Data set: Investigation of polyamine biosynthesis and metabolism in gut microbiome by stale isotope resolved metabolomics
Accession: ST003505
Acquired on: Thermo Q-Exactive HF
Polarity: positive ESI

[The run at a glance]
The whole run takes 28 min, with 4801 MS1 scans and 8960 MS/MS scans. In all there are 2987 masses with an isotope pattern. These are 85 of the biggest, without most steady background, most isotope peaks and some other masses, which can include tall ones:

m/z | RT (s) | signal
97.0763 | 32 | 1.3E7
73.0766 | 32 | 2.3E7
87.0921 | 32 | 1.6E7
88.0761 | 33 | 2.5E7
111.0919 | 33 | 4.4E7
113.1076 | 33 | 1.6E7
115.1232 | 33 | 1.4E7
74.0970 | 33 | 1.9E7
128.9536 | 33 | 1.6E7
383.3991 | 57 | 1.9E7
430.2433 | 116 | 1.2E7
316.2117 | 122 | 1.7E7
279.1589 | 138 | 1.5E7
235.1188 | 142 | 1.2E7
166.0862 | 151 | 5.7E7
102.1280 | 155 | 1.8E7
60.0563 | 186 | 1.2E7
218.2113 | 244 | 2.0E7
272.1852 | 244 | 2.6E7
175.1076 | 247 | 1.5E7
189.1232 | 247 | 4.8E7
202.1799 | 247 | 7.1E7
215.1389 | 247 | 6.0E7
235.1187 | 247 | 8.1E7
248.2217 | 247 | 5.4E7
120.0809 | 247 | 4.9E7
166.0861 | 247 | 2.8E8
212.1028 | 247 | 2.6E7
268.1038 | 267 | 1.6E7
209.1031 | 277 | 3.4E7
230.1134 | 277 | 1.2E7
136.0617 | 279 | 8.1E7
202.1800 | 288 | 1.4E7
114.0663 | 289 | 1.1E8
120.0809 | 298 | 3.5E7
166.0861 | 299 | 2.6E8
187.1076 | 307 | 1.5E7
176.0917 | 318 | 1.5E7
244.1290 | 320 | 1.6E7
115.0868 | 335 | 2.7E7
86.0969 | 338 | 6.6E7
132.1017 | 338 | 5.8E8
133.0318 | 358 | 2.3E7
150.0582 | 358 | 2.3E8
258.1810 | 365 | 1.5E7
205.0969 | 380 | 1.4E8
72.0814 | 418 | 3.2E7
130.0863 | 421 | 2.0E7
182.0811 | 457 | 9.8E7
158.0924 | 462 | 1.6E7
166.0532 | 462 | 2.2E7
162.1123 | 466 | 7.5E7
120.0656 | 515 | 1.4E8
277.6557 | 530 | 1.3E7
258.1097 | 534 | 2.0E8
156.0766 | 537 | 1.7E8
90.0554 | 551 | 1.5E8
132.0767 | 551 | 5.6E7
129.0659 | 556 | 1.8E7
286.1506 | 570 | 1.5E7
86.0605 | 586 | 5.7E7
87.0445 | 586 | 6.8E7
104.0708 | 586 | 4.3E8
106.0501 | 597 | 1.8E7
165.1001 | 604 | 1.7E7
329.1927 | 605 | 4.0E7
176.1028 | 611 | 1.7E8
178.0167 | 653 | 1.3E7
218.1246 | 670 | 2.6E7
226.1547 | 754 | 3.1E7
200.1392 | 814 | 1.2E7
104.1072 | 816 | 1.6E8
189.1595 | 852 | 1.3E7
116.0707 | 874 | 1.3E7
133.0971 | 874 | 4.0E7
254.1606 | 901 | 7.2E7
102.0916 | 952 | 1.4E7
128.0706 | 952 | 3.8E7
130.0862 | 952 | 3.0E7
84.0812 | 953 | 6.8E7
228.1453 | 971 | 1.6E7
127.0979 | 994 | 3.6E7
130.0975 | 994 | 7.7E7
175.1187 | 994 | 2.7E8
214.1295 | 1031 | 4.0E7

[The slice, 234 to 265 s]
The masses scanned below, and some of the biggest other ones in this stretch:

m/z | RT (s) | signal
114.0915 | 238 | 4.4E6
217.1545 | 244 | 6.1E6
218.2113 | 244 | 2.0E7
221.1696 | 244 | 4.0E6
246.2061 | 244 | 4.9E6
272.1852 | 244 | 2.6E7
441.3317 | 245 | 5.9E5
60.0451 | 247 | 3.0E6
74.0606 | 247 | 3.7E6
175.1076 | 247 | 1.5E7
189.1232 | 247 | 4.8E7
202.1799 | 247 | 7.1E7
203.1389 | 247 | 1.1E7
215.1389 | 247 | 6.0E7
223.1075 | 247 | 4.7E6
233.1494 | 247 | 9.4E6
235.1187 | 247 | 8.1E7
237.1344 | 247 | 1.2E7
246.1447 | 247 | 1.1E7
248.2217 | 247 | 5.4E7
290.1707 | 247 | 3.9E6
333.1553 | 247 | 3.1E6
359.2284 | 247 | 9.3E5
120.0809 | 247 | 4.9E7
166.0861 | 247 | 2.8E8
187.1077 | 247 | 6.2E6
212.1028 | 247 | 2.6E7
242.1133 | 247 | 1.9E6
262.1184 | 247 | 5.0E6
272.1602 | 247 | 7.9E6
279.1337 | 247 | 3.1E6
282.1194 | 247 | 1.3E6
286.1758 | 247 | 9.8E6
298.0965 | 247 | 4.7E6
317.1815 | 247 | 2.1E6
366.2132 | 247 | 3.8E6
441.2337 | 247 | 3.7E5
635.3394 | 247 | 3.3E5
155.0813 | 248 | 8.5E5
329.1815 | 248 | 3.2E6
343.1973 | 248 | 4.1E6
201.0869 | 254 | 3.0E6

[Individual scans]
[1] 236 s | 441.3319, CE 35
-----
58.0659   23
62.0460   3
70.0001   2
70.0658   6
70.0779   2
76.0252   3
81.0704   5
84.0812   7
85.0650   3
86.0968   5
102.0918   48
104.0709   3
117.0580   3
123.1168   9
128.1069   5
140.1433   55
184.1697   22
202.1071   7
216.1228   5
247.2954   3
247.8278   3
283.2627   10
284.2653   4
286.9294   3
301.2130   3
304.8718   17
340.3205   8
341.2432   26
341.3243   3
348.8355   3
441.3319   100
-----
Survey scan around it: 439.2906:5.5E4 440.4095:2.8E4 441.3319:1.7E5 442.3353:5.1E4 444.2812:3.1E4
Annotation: Likely formula C24H44N2O5 ([M+H]+, ion C24H45N2O5+). Confidence 0.93.
Ranked candidates for C24H44N2O5 [M+H]+: 0.12 CC1(C)CC(OC(=O)CCC(=O)OC2CC(C)(C)N(CCO)C(C)(C)C2)CC(C)(C)N1 (in silico); 0.88 none of these
Peaks: 441.3319 C24H45N2O5+ precursor; 341.2432 C18H33N2O4+; 301.2130 C15H29N2O4+; 216.1228 C10H18NO4+; 202.1071 C9H16NO4+; 184.1697 C11H22NO+; 140.1433 C9H18N+; 128.1069 C7H14NO+; 123.1168 C9H15+; 104.0709 C4H10NO2+; 102.0918 C5H12NO+; 86.0968 C5H12N+; 85.0650 C5H9O+; 84.0812 C5H10N+; 81.0704 C6H9+; 70.0658 C4H8N+; 58.0659 C3H8N+

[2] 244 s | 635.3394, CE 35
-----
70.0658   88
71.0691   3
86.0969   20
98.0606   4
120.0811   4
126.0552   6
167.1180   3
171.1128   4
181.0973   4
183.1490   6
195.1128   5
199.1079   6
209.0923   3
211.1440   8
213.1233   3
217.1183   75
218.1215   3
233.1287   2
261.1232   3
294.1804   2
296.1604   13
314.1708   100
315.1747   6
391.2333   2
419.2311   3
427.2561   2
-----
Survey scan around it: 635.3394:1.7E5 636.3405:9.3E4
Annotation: Likely formula C30H46N6O9 ([M+H]+, ion C30H47N6O9+). Confidence 0.78.
Ranked candidates for C30H46N6O9 [M+H]+: 0.12 CC(C)CC(NC(=O)C1CCCN1C(=O)C1CCC(=O)N1)C(=O)N1CCCC1C(=O)N1CCCC1C(=O)NC(C(=O)O)C(C)O (in silico); 0.88 none of these
Peaks: 296.1604 C14H22N3O4+; 217.1183 C9H17N2O4+; 211.1440 C11H19N2O2+; 199.1079 C9H15N2O3+; 195.1128 C10H15N2O2+; 183.1490 C10H19N2O+; 126.0552 C6H8NO2+; 98.0606 C5H8NO+; 86.0969 C5H12N+; 70.0658 C4H8N+

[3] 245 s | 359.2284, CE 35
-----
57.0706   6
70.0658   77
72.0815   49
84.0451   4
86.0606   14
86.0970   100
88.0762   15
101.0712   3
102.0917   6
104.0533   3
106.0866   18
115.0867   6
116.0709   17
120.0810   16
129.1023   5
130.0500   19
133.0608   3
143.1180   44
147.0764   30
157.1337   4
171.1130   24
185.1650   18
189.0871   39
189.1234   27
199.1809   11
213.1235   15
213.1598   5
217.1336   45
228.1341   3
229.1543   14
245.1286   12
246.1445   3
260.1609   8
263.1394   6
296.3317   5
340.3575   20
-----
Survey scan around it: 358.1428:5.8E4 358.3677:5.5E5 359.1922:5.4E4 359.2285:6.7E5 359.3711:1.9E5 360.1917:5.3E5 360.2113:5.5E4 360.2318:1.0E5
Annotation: Tentative composition C16H31N4O5+. Confidence 0.74.
Peaks: 263.1394 C14H19N2O3+; 260.1609 C11H22N3O4+ (C5H9NO lost); 245.1286 C14H17N2O2+; 229.1543 C11H21N2O3+; 217.1336 C13H17N2O+; 213.1598 C11H21N2O2+; 213.1235 C10H17N2O3+; 199.1809 C11H23N2O+; 189.1234 C8H17N2O3+; 189.0871 C7H13N2O4+; 185.1650 C10H21N2O+; 171.1130 C8H15N2O2+; 147.0764 C5H11N2O3+; 143.1180 C7H15N2O+; 130.0500 C5H8NO3+; 129.1023 C6H13N2O+; 120.0810 C8H10N+; 116.0709 C5H10NO2+; 115.0867 C5H11N2O+; 106.0866 C4H12NO2+; 102.0917 C5H12NO+; 88.0762 C4H10NO+; 86.0970 C5H12N+; 86.0606 C4H8NO+; 84.0451 C4H6NO+; 72.0815 C4H10N+; 70.0658 C4H8N+; 57.0706 C4H9+

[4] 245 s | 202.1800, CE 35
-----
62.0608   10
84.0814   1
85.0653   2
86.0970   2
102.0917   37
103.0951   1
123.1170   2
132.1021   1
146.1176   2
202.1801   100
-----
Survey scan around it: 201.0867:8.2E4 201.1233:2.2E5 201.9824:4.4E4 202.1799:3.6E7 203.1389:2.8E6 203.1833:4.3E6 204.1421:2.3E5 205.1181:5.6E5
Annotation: [M+H]+ of 4-Hydroxy-1-(2-hydroxyethyl)-2,2,6,6-tetramethylpiperidine (C11H23NO2); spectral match. CC1(C)CC(O)CC(C)(C)N1CCO.
Peaks: 202.1801 C11H24NO2+ precursor; 146.1176 C7H16NO2+ (C4H8 lost); 123.1170 C9H15+; 102.0917 C5H12NO+; 85.0653 C5H9O+; 84.0814 C5H10N+ tetrahydropyridinium (piperidine type); 62.0608 C2H8NO+

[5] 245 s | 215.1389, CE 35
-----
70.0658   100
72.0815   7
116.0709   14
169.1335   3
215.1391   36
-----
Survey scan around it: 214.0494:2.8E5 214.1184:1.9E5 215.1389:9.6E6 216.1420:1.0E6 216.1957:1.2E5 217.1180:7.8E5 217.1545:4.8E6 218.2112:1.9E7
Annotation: Putatively H-Pro-Val-OH (C10H18N2O3, [M+H]+): CC(C)C(NC(=O)C1CCCN1)C(=O)O.
Peaks: 215.1391 C10H19N2O3+ precursor; 169.1335 C9H17N2O+ (CH2O2 lost); 116.0709 C5H10NO2+ (C5H9NO lost); 72.0815 C4H10N+ valine immonium; 70.0658 C4H8N+ pyrrolinium (proline/pyrrolidine immonium)

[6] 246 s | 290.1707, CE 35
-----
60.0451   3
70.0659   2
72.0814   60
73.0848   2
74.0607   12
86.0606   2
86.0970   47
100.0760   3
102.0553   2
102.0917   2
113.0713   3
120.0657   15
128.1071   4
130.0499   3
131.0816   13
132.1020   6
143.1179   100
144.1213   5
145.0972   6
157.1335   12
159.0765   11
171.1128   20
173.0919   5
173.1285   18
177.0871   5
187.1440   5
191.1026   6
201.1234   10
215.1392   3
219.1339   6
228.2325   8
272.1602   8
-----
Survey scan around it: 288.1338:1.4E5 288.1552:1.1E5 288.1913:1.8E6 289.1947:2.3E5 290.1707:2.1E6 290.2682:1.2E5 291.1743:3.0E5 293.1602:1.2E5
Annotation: Likely formula C12H23N3O5 ([M+H]+, ion C12H24N3O5+). Confidence 0.96.
Ranked candidates for C12H23N3O5 [M+H]+: 0.08 Gly-Thr-Ile, CCC(C)C(NC(=O)C(NC(=O)CN)C(C)O)C(=O)O; 0.04 Ser-Ala-Ile, CCC(C)C(NC(=O)C(C)NC(=O)C(N)CO)C(=O)O; 0.04 Gly-Ile-Thr, CCC(C)C(NC(=O)CN)C(=O)NC(C(=O)O)C(C)O; 0.84 none of these
Peaks: 272.1602 C12H22N3O4+ (H2O lost); 219.1339 C9H19N2O4+ (C3H5NO lost); 201.1234 C9H17N2O3+ (C3H7NO2 lost); 191.1026 C7H15N2O4+ (C5H9NO lost); 187.1440 C9H19N2O2+; 177.0871 C6H13N2O4+; 173.1285 C8H17N2O2+; 173.0919 C7H13N2O3+; 171.1128 C8H15N2O2+; 159.0765 C6H11N2O3+; 157.1335 C8H17N2O+; 145.0972 C6H13N2O2+; 143.1179 C7H15N2O+; 132.1020 C6H14NO2+; 131.0816 C5H11N2O2+; 120.0657 C4H10NO3+; 86.0970 C5H12N+; 74.0607 C3H8NO+; 72.0814 C4H10N+

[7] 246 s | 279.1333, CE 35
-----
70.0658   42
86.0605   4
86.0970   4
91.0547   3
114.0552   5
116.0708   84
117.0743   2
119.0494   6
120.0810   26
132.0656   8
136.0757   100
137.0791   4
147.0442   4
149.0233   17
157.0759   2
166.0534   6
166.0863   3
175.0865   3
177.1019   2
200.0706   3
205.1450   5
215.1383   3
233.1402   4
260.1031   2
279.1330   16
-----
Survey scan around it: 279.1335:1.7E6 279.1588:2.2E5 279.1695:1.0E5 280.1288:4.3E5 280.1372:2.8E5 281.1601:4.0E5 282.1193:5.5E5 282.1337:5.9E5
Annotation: Putatively tyrosyl-proline (C14H18N2O4, [M+H]+): NC(Cc1ccc(O)cc1)C(=O)N1CCCC1C(=O)O.
Peaks: 279.1330 C14H19N2O4+ precursor; 149.0233 C8H5O3+; 147.0442 C9H7O2+; 136.0757 C8H10NO+ tyrosine immonium; 120.0810 C8H10N+ phenylalanine immonium; 119.0494 C8H7O+; 116.0708 C5H10NO2+; 114.0552 C5H8NO2+; 91.0547 C7H7+ benzyl/tropylium; 86.0970 C5H12N+; 70.0658 C4H8N+ pyrrolinium (proline/pyrrolidine immonium)

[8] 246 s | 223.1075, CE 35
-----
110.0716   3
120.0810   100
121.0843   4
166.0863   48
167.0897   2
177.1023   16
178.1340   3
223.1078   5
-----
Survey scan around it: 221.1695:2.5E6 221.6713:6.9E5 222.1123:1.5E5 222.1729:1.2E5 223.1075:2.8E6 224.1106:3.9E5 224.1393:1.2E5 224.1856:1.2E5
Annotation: Neutral formula C11H14N2O3 ([M+H]+); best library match Glycyl-L-phenylalanine, SMILES NCC(=O)NC(Cc1ccccc1)C(=O)O.
Peaks: 223.1078 C11H15N2O3+ precursor; 177.1023 C10H13N2O+ (CH2O2 lost); 166.0863 C9H12NO2+ (C2H3NO lost); 120.0810 C8H10N+ phenylalanine immonium

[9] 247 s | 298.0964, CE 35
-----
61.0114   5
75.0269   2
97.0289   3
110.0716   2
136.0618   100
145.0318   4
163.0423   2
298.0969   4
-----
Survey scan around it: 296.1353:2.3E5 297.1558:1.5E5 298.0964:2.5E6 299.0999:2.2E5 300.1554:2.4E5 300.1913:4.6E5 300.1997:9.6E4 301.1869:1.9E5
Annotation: Level 2: 5'-methylthioadenosine | C11H15N5O3S | [M+H]+ | CSCC1OC(n2cnc3c(N)ncnc32)C(O)C1O.
Peaks: 298.0969 C11H16N5O3S+ precursor; 163.0423 C6H11O3S+; 145.0318 C6H9O2S+; 136.0618 C5H6N5+ protonated adenine; 97.0289 C5H5O2+; 75.0269 C3H7S+; 61.0114 C2H5S+

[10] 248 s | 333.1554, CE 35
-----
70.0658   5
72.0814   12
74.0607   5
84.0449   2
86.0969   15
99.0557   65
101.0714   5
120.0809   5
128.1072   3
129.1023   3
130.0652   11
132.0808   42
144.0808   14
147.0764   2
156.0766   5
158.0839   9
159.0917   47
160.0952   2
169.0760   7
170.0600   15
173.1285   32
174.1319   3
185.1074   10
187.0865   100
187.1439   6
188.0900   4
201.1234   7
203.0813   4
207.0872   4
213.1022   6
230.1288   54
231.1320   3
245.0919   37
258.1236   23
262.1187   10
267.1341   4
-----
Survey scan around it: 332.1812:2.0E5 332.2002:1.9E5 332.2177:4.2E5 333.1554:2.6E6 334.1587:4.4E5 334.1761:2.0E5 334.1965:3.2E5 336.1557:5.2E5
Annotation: [M+H]+ of C16H20N4O4; probably CC(N)C(=O)NC(Cc1c[nH]c2ccccc12)C(=O)NCC(=O)O or a near isomer. Confidence 0.73. Class: Polypeptides.
Peaks: 262.1187 C13H16N3O3+ (C3H5NO lost); 258.1236 C14H16N3O2+ (C2H5NO2 lost); 245.0919 C13H13N2O3+ (C3H8N2O lost); 230.1288 C13H16N3O+; 213.1022 C13H13N2O+; 203.0813 C11H11N2O2+; 201.1234 C9H17N2O3+; 187.0865 C11H11N2O+; 185.1074 C12H13N2+; 173.1285 C8H17N2O2+; 170.0600 C11H8NO+; 169.0760 C11H9N2+; 159.0917 C10H11N2+; 156.0766 C6H10N3O2+; 144.0808 C10H10N+; 132.0808 C9H10N+; 130.0652 C9H8N+; 120.0809 C8H10N+; 101.0714 C4H9N2O+; 99.0557 C4H7N2O+; 86.0969 C5H12N+; 74.0607 C3H8NO+; 72.0814 C4H10N+; 70.0658 C4H8N+

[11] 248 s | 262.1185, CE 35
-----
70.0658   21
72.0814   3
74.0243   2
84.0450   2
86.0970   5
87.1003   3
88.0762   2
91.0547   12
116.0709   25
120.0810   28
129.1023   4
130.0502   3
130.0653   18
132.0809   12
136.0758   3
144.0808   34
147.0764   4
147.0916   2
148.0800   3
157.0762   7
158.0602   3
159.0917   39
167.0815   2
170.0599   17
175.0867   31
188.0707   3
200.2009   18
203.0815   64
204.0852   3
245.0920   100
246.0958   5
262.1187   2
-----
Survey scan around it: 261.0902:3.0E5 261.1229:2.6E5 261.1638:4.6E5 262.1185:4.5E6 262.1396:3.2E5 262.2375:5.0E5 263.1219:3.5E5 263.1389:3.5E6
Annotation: C13H15N3O3, [M+H]+: Trp-gly or an isomer (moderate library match). NC(Cc1c[nH]c2ccccc12)C(=O)NCC(=O)O.
Peaks: 262.1187 C13H16N3O3+ precursor; 245.0920 C13H13N2O3+ (NH3 lost); 203.0815 C11H11N2O2+ (C2H5NO lost); 170.0599 C11H8NO+ (C2H8N2O2 lost); 159.0917 C10H11N2+; 144.0808 C10H10N+; 132.0809 C9H10N+; 130.0653 C9H8N+; 74.0243 C2H4NO2+

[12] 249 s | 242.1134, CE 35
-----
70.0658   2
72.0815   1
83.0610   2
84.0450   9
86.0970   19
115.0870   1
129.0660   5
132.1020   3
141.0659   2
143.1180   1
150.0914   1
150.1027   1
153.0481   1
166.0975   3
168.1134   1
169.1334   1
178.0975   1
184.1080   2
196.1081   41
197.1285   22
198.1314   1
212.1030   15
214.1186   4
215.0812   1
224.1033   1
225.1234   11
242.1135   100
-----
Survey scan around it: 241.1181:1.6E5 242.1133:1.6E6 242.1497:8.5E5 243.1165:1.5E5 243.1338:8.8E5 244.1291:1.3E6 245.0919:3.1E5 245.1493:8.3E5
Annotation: Ion formula C10H16N3O4+; adduct and structure open. Confidence 0.99.
Peaks: 242.1135 C10H16N3O4+ precursor; 214.1186 C9H16N3O3+ (CO lost); 212.1030 C9H14N3O3+ (CH2O lost); 196.1081 C9H14N3O2+ (CH2O2 lost); 184.1080 C8H14N3O2+ (C2H2O2 lost); 166.0975 C8H12N3O+ (C2H4O3 lost); 141.0659 C6H9N2O2+; 132.1020 C6H14NO2+; 129.0660 C5H9N2O2+; 86.0970 C5H12N+; 84.0450 C4H6NO+; 70.0658 C4H8N+

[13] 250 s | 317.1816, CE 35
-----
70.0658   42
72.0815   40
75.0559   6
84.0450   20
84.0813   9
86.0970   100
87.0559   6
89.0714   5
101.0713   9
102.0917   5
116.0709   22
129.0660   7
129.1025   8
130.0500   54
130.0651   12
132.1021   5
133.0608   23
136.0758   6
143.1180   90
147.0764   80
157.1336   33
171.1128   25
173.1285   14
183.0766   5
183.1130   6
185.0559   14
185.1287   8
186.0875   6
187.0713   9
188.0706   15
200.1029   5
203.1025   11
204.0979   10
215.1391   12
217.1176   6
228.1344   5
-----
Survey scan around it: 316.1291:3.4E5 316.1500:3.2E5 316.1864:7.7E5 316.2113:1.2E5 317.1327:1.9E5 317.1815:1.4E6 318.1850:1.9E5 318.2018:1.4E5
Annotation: Likely formula C13H24N4O5 ([M+H]+, ion C13H25N4O5+). Confidence 0.93.
Peaks: 228.1344 C10H18N3O3+ (C3H7NO2 lost); 215.1391 C10H19N2O3+; 204.0979 C7H14N3O4+; 203.1025 C8H15N2O4+; 200.1029 C8H14N3O3+; 188.0706 C11H10NO2+; 187.0713 C7H11N2O4+; 186.0875 C7H12N3O3+; 185.1287 C9H17N2O2+; 185.0559 C7H9N2O4+; 183.1130 C9H15N2O2+; 183.0766 C8H11N2O3+; 173.1285 C8H17N2O2+; 171.1128 C8H15N2O2+; 157.1336 C8H17N2O+; 147.0764 C5H11N2O3+; 143.1180 C7H15N2O+; 136.0758 C8H10NO+; 133.0608 C4H9N2O3+; 132.1021 C6H14NO2+; 130.0651 C9H8N+; 130.0500 C5H8NO3+; 129.1025 C6H13N2O+; 129.0660 C5H9N2O2+; 116.0709 C5H10NO2+; 102.0917 C5H12NO+; 101.0713 C4H9N2O+; 89.0714 C3H9N2O+; 87.0559 C3H7N2O+; 86.0970 C5H12N+; 84.0813 C5H10N+; 84.0450 C4H6NO+; 75.0559 C2H7N2O+; 72.0815 C4H10N+; 70.0658 C4H8N+

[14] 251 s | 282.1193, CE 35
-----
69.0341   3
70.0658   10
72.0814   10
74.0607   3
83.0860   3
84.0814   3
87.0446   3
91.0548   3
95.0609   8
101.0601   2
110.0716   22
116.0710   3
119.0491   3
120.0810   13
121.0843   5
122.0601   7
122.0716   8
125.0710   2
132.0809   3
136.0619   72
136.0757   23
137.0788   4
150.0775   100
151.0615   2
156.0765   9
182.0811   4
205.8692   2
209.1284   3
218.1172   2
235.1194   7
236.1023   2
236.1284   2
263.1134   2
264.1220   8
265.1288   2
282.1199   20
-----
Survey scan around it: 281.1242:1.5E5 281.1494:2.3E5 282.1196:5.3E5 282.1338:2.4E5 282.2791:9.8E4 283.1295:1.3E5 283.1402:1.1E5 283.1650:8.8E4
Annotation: Ion formula C11H16N5O4+; adduct and structure open. Confidence 1.00.
Peaks: 282.1199 C11H16N5O4+ precursor; 182.0811 C9H12NO3+; 156.0765 C6H10N3O2+; 150.0775 C6H8N5+; 136.0757 C8H10NO+; 136.0619 C5H6N5+; 122.0716 C6H8N3+; 122.0601 C7H8NO+; 120.0810 C8H10N+; 110.0716 C5H8N3+; 95.0609 C5H7N2+; 72.0814 C4H10N+; 70.0658 C4H8N+

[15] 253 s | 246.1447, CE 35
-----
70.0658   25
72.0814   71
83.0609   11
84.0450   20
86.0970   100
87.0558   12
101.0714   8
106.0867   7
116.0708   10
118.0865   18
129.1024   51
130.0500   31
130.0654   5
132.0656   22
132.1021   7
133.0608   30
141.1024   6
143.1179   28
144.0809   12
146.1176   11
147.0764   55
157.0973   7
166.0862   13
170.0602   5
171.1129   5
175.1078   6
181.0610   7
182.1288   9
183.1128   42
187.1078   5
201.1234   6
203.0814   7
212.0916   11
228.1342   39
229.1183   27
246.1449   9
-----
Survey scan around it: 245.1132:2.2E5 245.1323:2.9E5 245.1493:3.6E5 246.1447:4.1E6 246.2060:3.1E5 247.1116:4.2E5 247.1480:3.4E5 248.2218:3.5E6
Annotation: Elutes with scan 4, and the two masses fit one molecule, C11H23NO2, as [M+H]+ there and [M+2Na-H]+ here. Going by this scan only: Likely formula C10H19N3O4 ([M+H]+, ion C10H20N3O4+). Confidence 0.98.
Peaks: 246.1449 C10H20N3O4+ precursor; 229.1183 C10H17N2O4+ (NH3 lost); 228.1342 C10H18N3O3+ (H2O lost); 201.1234 C9H17N2O3+ (CH3NO lost); 187.1078 C8H15N2O3+ (C2H5NO lost); 183.1128 C9H15N2O2+ (CH5NO2 lost); 182.1288 C9H16N3O+ (CH2O2 + H2O lost); 175.1078 C7H15N2O3+ (C3H5NO lost); 171.1129 C8H15N2O2+ (C2H5NO2 lost); 166.0862 C9H12NO2+; 157.0973 C7H13N2O2+ (C3H7NO2 lost); 147.0764 C5H11N2O3+ (C5H9NO lost); 146.1176 C7H16NO2+; 143.1179 C7H15N2O+; 141.1024 C7H13N2O+; 133.0608 C4H9N2O3+; 132.1021 C6H14NO2+; 132.0656 C5H10NO3+; 130.0654 C9H8N+; 130.0500 C5H8NO3+; 129.1024 C6H13N2O+; 118.0865 C5H12NO2+; 116.0708 C5H10NO2+; 106.0867 C4H12NO2+; 101.0714 C4H9N2O+; 87.0558 C3H7N2O+; 86.0970 C5H12N+; 84.0450 C4H6NO+; 83.0609 C4H7N2+; 72.0814 C4H10N+; 70.0658 C4H8N+

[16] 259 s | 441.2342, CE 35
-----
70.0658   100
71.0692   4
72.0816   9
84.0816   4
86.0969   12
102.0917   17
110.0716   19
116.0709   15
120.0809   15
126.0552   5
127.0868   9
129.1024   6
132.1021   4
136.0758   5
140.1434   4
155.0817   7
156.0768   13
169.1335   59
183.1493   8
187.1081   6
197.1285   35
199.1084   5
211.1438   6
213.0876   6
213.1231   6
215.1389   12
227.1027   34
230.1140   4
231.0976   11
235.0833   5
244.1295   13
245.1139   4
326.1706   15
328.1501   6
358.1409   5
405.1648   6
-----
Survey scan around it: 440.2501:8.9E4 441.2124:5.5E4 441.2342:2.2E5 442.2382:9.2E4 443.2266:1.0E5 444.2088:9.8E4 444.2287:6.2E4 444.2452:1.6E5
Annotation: Likely formula C20H32N4O7 ([M+H]+, ion C20H33N4O7+). Confidence 0.94.
Ranked candidates for C20H32N4O7 [M+H]+: 0.11 CC(C)C(NC(=O)C1CCCN1)C(=O)NC(CCC(=O)O)C(=O)N1CCCC1C(=O)O (in silico); 0.89 none of these
Peaks: 328.1501 C14H22N3O6+; 245.1139 C10H17N2O5+; 244.1295 C10H18N3O4+; 235.0833 C10H11N4O3+; 231.0976 C9H15N2O5+; 227.1027 C10H15N2O4+; 215.1389 C10H19N2O3+; 213.1231 C10H17N2O3+; 213.0876 C9H13N2O4+; 211.1438 C11H19N2O2+; 199.1084 C9H15N2O3+; 197.1285 C10H17N2O2+; 187.1081 C8H15N2O3+; 183.1493 C10H19N2O+; 169.1335 C9H17N2O+; 156.0768 C6H10N3O2+; 155.0817 C7H11N2O2+; 136.0758 C8H10NO+; 132.1021 C6H14NO2+; 129.1024 C6H13N2O+; 127.0868 C6H11N2O+; 126.0552 C6H8NO2+; 120.0809 C8H10N+; 116.0709 C5H10NO2+; 110.0716 C5H8N3+; 102.0917 C5H12NO+; 86.0969 C5H12N+; 84.0816 C5H10N+; 72.0816 C4H10N+; 70.0658 C4H8N+

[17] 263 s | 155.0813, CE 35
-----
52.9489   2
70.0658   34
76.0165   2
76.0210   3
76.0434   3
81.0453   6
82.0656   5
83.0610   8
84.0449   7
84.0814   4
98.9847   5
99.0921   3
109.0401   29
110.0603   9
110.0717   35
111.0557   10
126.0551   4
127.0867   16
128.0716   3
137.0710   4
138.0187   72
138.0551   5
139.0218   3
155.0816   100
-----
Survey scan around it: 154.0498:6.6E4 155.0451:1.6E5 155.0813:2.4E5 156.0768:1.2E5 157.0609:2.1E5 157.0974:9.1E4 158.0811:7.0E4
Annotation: Ion formula C7H11N2O2+; adduct and structure open. Possibly formed in the source.

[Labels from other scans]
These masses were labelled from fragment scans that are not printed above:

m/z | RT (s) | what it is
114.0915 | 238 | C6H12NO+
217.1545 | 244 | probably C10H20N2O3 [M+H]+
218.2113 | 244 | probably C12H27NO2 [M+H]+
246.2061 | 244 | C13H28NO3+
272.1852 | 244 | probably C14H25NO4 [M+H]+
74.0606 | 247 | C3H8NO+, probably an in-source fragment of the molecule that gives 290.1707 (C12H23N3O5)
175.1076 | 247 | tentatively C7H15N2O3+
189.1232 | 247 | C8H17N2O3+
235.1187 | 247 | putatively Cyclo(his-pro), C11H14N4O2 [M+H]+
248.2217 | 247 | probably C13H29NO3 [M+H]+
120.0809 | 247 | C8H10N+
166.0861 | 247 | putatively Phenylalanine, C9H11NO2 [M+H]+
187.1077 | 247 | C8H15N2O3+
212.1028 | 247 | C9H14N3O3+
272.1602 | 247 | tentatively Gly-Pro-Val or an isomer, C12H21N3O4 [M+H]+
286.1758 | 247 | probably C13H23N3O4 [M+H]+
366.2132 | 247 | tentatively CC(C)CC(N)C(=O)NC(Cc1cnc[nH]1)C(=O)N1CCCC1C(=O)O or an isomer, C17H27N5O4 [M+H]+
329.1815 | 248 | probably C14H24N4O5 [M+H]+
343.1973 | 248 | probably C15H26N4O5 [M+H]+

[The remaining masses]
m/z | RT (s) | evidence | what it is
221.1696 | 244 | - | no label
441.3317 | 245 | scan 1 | probably C24H44N2O5 [M+H]+
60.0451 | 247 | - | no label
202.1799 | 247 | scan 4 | putatively 4-Hydroxy-1-(2-hydroxyethyl)-2,2,6,6-tetramethylpiperidine, C11H23NO2 [M+H]+, usually a lab contaminant
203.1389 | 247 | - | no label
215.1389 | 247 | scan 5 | putatively H-Pro-Val-OH, C10H18N2O3 [M+H]+
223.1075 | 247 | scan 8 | putatively Glycyl-L-phenylalanine, C11H14N2O3 [M+H]+
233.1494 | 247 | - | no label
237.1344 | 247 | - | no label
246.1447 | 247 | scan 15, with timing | probably C10H19N3O4 [M+H]+, though it may just be [M+2Na-H]+ of the molecule that gives 202.1799 (C11H23NO2), usually a lab contaminant
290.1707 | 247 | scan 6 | probably C12H23N3O5 [M+H]+
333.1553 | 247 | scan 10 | likely CC(N)C(=O)NC(Cc1c[nH]c2ccccc12)C(=O)NCC(=O)O or an isomer, C16H20N4O4 [M+H]+
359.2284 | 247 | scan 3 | tentatively C16H31N4O5+
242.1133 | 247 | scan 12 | C10H16N3O4+
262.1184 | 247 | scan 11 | tentatively Trp-gly or an isomer, C13H15N3O3 [M+H]+
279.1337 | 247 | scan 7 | putatively tyrosyl-proline, C14H18N2O4 [M+H]+
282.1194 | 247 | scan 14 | C11H16N5O4+
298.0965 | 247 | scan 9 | putatively 5'-methylthioadenosine, C11H15N5O3S [M+H]+
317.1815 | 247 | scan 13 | probably C13H24N4O5 [M+H]+
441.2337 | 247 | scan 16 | probably C20H32N4O7 [M+H]+
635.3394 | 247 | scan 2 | probably C30H46N6O9 [M+H]+
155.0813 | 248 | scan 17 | probably C7H11N2O2+
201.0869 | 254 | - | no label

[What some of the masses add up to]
- At 247 s, 2 masses probably come from one molecule, C12H23N3O5: 290.1707 [M+H]+ and 74.0606 fragment.